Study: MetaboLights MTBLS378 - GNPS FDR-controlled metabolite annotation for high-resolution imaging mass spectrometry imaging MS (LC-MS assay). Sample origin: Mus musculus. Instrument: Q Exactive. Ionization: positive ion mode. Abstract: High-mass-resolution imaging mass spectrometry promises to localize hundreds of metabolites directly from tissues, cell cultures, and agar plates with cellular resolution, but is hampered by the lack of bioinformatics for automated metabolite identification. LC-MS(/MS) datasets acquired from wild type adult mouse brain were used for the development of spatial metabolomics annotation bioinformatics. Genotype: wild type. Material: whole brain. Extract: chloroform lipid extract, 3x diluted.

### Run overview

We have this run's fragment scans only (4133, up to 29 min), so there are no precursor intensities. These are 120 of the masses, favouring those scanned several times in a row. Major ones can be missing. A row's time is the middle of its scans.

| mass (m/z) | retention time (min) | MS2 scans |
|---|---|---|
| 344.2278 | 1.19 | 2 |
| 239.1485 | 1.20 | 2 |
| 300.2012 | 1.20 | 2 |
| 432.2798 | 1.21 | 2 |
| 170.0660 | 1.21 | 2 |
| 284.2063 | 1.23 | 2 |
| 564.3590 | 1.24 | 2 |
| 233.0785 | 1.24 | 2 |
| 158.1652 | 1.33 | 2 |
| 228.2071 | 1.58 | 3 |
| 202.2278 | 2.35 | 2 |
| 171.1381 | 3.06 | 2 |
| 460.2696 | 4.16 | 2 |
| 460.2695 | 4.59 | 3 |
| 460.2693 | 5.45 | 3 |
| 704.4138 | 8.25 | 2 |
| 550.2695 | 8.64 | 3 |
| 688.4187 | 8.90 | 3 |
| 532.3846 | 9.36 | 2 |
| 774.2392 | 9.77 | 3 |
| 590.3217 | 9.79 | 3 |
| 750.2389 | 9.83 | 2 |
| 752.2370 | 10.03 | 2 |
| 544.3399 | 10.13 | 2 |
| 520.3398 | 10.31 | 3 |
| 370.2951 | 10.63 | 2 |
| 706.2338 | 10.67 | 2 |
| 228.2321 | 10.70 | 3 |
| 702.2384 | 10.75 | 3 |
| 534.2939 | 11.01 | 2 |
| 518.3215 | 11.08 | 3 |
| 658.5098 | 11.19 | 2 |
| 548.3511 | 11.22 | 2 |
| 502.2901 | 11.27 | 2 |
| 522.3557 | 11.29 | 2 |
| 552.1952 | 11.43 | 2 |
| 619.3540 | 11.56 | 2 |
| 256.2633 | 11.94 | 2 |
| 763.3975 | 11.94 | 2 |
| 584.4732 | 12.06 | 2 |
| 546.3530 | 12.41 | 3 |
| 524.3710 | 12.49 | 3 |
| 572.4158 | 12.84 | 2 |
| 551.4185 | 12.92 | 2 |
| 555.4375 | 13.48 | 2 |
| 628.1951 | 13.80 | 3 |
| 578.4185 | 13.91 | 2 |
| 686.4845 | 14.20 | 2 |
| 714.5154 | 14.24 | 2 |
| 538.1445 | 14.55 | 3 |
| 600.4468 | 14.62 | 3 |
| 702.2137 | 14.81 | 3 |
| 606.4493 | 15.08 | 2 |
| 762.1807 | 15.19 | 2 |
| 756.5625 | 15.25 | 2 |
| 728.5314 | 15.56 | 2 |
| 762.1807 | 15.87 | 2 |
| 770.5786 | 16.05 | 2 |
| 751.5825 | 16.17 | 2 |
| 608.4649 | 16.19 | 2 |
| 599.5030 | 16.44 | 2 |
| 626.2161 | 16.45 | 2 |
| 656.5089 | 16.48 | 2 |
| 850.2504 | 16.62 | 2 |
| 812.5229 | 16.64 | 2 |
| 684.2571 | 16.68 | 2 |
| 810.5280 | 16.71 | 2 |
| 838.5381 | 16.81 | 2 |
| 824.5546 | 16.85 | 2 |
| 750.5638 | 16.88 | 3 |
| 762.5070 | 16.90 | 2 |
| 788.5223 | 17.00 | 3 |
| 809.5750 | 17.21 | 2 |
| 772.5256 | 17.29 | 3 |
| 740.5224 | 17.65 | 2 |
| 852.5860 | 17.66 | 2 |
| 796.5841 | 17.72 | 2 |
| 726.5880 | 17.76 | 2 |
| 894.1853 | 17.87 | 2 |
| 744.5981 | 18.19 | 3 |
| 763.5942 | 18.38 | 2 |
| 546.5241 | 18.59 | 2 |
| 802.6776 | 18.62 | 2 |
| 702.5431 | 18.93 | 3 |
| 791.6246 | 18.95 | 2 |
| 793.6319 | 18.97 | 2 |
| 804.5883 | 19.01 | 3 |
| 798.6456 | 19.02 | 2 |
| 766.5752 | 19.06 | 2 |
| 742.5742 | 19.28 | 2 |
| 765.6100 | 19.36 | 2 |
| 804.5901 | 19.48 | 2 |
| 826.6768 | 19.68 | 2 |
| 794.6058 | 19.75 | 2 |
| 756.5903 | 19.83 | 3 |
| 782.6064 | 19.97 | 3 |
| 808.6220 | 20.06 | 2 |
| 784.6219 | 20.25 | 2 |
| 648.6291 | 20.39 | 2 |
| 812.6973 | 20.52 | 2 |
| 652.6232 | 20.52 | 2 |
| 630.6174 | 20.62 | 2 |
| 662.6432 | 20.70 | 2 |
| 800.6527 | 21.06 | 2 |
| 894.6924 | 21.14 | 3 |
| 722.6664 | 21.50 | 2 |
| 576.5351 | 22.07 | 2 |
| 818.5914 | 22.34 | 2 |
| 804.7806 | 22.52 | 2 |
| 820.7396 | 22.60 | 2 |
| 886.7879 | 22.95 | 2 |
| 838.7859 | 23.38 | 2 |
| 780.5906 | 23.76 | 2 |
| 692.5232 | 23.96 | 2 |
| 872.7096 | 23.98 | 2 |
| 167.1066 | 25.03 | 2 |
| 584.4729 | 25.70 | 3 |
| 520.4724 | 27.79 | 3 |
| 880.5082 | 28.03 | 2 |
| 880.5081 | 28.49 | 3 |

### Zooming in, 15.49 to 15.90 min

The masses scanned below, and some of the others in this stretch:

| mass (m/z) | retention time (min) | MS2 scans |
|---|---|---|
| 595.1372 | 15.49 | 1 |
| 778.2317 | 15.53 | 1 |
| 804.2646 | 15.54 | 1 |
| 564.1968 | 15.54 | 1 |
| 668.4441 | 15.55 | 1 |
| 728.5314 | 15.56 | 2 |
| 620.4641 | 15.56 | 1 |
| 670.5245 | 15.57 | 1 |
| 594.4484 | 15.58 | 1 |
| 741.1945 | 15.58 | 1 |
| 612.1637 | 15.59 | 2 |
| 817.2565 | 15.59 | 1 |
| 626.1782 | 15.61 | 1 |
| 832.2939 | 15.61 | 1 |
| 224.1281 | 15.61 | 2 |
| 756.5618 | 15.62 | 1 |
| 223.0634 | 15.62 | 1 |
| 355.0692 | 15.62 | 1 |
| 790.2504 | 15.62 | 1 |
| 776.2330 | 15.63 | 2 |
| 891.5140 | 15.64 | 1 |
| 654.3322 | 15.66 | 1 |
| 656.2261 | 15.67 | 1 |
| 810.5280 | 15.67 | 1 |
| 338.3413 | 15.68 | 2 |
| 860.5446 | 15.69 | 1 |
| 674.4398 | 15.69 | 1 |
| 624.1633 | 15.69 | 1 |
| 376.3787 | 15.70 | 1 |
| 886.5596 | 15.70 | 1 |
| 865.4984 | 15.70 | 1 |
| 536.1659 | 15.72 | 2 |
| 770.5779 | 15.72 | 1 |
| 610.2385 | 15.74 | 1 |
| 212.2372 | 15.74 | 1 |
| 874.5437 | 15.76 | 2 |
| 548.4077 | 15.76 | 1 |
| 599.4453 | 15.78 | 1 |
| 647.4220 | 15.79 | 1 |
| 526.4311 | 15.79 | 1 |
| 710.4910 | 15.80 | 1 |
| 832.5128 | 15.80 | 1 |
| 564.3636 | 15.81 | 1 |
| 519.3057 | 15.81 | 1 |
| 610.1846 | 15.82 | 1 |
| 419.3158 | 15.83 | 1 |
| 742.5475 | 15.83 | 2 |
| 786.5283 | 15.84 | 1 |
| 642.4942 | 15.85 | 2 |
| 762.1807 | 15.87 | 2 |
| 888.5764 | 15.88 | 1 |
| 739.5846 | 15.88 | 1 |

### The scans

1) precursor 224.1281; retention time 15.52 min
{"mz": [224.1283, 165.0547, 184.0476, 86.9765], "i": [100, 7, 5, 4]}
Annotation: Best ion formula, uncertain: C12H18NO3+.

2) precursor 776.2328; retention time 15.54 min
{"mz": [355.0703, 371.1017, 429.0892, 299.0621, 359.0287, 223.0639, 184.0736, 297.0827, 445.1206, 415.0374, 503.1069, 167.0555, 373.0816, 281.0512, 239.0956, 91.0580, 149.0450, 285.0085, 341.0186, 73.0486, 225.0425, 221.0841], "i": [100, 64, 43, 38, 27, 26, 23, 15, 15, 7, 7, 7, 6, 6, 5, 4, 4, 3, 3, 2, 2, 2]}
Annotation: Likely siloxane background ion. Confidence 0.95.

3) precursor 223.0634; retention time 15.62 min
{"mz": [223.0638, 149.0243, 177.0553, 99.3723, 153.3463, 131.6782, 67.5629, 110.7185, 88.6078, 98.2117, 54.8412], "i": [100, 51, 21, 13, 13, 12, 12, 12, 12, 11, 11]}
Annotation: Probably not a sample metabolite as such: calcium adduct ion, CaC10H15O3+. Confidence 0.80.

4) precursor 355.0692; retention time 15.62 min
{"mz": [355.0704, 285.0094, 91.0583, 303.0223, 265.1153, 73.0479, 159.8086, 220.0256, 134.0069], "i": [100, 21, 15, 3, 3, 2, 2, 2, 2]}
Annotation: Likely siloxane background ion. Confidence 0.95.

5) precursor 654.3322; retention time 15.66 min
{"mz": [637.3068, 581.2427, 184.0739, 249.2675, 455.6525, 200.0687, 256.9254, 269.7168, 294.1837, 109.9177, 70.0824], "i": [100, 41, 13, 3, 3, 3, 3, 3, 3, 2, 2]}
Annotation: C33H54NO8P2+; most likely C33H50O8P2 as [M+NH4]+. No structure assigned. A better scan would help confirm this. Confidence 0.74.
Peaks:
  581.2427 C29H43O8P2+ loss of C4H11N
  637.3068 C33H51O8P2+ loss of NH3
Candidates for C33H50O8P2 [M+NH4]+, with the chance of each:
  CC(C)(C)c1ccc(OP2(=O)OCC3(CO2)COP(=O)(Oc2ccc(C(C)(C)C)cc2C(C)(C)C)OC3)c(C(C)(C)C)c1: 0.32
  CC(C)(C)c1cccc(C(C)(C)C)c1OP1(=O)OCC2(CO1)COP(=O)(Oc1c(C(C)(C)C)cccc1C(C)(C)C)OC2 (in silico): 0.04
  not listed: 0.64

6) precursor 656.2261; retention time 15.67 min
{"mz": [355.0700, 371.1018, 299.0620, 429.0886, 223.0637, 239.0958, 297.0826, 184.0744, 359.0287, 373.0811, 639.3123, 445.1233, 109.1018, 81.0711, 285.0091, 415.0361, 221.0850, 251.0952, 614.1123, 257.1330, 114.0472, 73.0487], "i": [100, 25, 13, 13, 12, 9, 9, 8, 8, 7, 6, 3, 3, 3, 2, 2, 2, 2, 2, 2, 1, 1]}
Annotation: Likely siloxane background ion. Confidence 0.95.

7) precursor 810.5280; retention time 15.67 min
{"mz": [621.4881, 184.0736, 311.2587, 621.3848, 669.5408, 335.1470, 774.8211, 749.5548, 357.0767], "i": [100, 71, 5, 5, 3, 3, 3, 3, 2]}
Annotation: Lipid: PG 38:7 (C44H73O10P, [M+NH4]+). Only the total of carbons and double bonds is known.
Peaks:
  311.2587 C19H35O3+

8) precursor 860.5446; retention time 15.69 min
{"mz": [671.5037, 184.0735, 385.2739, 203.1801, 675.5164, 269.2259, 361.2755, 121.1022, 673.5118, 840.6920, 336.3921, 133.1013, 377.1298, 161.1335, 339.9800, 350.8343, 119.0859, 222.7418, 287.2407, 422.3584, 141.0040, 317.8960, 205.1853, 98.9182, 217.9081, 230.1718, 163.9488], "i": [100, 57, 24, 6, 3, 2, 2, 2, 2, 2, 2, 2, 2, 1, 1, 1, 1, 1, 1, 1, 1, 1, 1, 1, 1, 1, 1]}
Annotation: Fragments are those of a phosphatidylglycerol (or its isomer BMP). Mass fits PG 42:10, C48H75O10P, as [M+NH4]+.
Peaks:
  203.1801 C15H23+
  385.2739 C25H37O3+

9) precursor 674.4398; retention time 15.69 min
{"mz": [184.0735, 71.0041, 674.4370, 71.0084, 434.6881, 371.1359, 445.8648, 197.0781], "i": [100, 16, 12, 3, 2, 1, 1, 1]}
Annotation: A weak lead: PS O-29:3, C35H64NO9P, [M+H]+. Confidence 0.51.

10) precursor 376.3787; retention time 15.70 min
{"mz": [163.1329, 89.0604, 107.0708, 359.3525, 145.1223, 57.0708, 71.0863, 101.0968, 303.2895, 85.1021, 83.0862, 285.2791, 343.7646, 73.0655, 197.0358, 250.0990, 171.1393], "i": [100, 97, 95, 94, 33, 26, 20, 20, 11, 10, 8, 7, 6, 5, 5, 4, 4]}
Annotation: C22H50NO3+; most likely C22H46O3 as [M+NH4]+. No structure assigned. Confidence 0.97. Class: Organooxygen compounds.
Peaks:
  57.0708 C4H9+
  71.0863 C5H11+
  73.0655 C4H9O+
  83.0862 C6H11+
  85.1021 C6H13+
  101.0968 C6H13O+
  107.0708 C4H11O3+
  145.1223 C8H17O2+
  163.1329 C8H19O3+
  303.2895 C18H39O3+ loss of C4H11N
  359.3525 C22H47O3+ loss of NH3
Candidates for C22H46O3 [M+NH4]+, with the chance of each:
  CCCCCCCCCCCCCCOCCOCCOCCCC (in silico): 0.19
  2-(2-octadecoxyethoxy)ethanol, CCCCCCCCCCCCCCCCCCOCCOCCO: 0.11
  not listed: 0.70

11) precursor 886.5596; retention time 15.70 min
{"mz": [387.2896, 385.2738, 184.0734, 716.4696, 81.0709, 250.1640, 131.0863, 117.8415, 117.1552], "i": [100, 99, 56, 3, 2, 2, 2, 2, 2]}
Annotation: The ion is C50H81NO10P+. Confidence 1.00. Class: Glycerophospholipids.
Peaks:
  385.2738 C25H37O3+
  387.2896 C25H39O3+

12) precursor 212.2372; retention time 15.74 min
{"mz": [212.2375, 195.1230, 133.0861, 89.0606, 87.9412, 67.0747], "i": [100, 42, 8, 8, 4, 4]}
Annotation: The ion is C14H30N+. A better scan would help confirm this.

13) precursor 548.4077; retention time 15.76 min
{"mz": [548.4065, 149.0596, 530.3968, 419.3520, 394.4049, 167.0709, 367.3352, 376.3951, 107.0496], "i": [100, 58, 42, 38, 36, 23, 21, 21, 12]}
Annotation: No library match. Formula candidates: C29H59NO6P+, score 0.81. Top candidate: [M+H]+ of C29H58NO6P. Assuming C29H59NO6P+: fragment formulas: 530.3968 C29H57NO5P+, 419.3520 C27H47O3+, 394.4049 C26H52NO+, 376.3951 C26H50N+, 367.3352 C27H43+, 167.0709 C9H11O3+, 149.0596 C9H9O2+, 107.0496 C7H7O+. Precursor loses H2O to 530.3968.

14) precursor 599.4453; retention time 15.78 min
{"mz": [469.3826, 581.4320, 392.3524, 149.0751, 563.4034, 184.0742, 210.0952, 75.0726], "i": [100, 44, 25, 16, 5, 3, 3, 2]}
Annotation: C33H63N2O5S+; most likely C33H62N2O5S as [M+H]+. No structure assigned. Confidence 0.73.
Peaks:
  149.0751 C5H13N2OS+
  392.3524 C25H46NO2+
  469.3826 C27H53N2O2S+
Candidates for C33H62N2O5S [M+H]+, with the chance of each:
  CCCCCCCCC=CCCCCCCCCCCCC(=O)SCCNC(=O)CCNC(=O)C(O)C(C)(C)CO (in silico): 0.12
  CCCCCCCCC=CCCCCCCCCCCCC(=O)N(CCC(=O)NCCS)C(=O)C(O)C(C)(C)CO (in silico): 0.03
  not listed: 0.85

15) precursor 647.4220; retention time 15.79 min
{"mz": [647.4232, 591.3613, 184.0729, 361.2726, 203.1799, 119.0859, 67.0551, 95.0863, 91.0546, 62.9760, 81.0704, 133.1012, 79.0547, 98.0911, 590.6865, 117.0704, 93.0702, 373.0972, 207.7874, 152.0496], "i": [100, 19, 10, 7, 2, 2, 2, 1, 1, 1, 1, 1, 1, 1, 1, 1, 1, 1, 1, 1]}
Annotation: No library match. No confident formula. Precursor loses C4H8 to 591.3613. Small ions: 133.1012 C10H13+, 119.0859 C9H11+, 117.0704 C9H9+, 95.0863 C7H11+, 93.0702 C7H9+, 91.0546 C7H7+, 81.0704 C6H9+, 79.0547 C6H7+.

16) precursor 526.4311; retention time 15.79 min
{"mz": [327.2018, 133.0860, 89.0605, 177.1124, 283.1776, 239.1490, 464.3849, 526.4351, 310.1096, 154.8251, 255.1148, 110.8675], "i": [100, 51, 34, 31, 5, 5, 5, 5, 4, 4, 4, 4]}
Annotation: C27H60NO8+; most likely C27H56O8 as [M+NH4]+. No structure assigned. Confidence 0.89.
Peaks:
  239.1490 C10H23O6+
  327.2018 C14H31O8+
  526.4351 C27H60NO8+ (precursor)

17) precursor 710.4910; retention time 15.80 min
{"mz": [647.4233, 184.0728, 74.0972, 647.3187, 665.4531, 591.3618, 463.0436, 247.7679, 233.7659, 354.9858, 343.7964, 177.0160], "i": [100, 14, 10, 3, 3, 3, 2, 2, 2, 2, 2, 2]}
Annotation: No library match. Formula candidates: C36H74NO8P2+, score 0.09. Small ions: 74.0972 C4H12N+.

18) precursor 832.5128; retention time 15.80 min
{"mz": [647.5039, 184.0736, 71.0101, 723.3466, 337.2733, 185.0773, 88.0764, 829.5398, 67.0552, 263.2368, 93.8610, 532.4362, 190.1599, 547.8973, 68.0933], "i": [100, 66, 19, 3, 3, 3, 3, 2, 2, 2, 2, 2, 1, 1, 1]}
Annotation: [M+H]+ of PS 40:8, C46H74NO10P (rule-based lipid annotation).

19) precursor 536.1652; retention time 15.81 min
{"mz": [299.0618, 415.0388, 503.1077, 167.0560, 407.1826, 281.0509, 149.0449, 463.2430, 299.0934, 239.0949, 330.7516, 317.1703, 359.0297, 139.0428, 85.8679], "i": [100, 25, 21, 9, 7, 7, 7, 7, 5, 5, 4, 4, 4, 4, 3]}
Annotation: Likely siloxane background ion. Confidence 0.95.

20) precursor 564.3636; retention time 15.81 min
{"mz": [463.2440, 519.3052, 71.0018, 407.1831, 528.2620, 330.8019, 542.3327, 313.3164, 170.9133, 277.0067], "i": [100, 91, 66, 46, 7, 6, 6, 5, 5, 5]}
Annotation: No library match. Formula candidates: C26H56NNaO8P+, score 0.52. Top candidate: [M+Na]+ of C26H56NO8P. Assuming C26H56NNaO8P+: assigned ions: 519.3052 C24H49NaO8P+, 463.2440 C20H41NaO8P+. Precursor loses C2H7N to 519.3052.

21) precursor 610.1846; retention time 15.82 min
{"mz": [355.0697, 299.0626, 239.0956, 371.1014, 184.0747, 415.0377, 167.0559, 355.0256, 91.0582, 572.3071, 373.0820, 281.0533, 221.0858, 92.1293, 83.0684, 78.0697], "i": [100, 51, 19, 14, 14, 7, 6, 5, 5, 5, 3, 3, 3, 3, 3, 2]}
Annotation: Likely siloxane background ion. Confidence 0.95.

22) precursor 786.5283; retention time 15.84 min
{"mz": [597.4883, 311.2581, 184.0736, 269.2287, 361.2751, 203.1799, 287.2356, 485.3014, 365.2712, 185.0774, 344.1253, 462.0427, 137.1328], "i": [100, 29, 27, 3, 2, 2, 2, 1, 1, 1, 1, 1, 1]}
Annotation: Level 3: PG 36:5 | C42H73O10P | [M+NH4]+.
Peaks:
  311.2581 C19H35O3+

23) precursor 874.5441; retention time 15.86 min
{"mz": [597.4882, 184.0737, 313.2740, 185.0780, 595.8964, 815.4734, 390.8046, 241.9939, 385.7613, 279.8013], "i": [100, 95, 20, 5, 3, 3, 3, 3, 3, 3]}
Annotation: Level 3: PI 36:5 | C45H77O13P | [M+NH4]+.
Peaks:
  313.2740 C19H37O3+

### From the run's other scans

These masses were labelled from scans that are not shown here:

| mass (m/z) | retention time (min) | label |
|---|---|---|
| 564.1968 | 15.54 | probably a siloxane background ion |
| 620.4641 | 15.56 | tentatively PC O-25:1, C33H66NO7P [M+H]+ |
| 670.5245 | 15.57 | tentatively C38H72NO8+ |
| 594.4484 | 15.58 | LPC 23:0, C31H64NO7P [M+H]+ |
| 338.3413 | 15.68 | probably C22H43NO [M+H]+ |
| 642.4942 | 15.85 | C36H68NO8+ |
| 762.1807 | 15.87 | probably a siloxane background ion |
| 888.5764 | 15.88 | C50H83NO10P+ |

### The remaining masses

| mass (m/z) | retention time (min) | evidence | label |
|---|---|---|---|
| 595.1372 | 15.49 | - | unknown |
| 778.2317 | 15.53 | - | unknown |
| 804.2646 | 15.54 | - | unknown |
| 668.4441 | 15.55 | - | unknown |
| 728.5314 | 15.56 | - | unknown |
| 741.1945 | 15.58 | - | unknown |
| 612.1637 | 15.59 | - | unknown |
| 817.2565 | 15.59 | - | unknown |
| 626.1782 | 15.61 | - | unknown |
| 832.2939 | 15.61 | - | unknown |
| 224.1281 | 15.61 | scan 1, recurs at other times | tentatively C12H18NO3+ (perhaps background, or a peak's tail) |
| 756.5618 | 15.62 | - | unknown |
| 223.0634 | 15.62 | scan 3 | probably a calcium adduct ion |
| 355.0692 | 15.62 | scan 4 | probably a siloxane background ion |
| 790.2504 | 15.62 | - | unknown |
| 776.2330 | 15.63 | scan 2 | probably a siloxane background ion |
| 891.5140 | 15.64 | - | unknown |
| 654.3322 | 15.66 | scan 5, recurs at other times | probably C33H50O8P2 [M+NH4]+ (perhaps background, or a peak's tail) |
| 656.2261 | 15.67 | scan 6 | probably a siloxane background ion |
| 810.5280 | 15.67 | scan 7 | PG 38:7 or its isomer BMP, C44H73O10P [M+NH4]+ |
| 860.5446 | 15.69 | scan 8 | PG 42:10 or its isomer BMP, C48H75O10P [M+NH4]+ |
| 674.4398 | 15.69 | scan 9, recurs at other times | tentatively PS O-29:3, C35H64NO9P [M+H]+ (perhaps background, or a peak's tail) |
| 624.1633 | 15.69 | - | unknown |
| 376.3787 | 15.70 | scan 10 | probably C22H46O3 [M+NH4]+ |
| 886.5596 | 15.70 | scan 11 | C50H81NO10P+ |
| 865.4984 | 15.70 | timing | probably [M+Na]+ of the molecule that gives 860.5446 (PG 42:10 or its isomer BMP) |
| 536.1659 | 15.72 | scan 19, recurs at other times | probably a siloxane background ion (perhaps background, or a peak's tail) |
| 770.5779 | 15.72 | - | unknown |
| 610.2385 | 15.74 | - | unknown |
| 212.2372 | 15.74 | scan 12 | probably C14H30N+ |
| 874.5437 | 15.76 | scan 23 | PI 36:5, C45H77O13P [M+NH4]+ |
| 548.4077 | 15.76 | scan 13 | unknown |
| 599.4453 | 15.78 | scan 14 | probably C33H62N2O5S [M+H]+ |
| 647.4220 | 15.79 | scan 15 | unknown |
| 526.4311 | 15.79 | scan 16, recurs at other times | probably C27H56O8 [M+NH4]+ (perhaps background, or a peak's tail) |
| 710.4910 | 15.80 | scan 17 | unknown |
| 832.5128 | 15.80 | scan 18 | PS 40:8, C46H74NO10P [M+H]+ |
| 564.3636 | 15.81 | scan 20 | unknown |
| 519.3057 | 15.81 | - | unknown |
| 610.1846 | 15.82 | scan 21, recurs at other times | probably a siloxane background ion (perhaps background, or a peak's tail) |
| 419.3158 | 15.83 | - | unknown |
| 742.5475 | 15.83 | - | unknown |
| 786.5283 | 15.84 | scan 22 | PG 36:5 or its isomer BMP, C42H73O10P [M+NH4]+ |
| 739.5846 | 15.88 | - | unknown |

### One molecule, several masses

- At 15.69 min, 2 masses probably come from one molecule, PG 42:10 or its isomer BMP (C48H75O10P): 860.5446 [M+NH4]+ and 865.4984 [M+Na]+.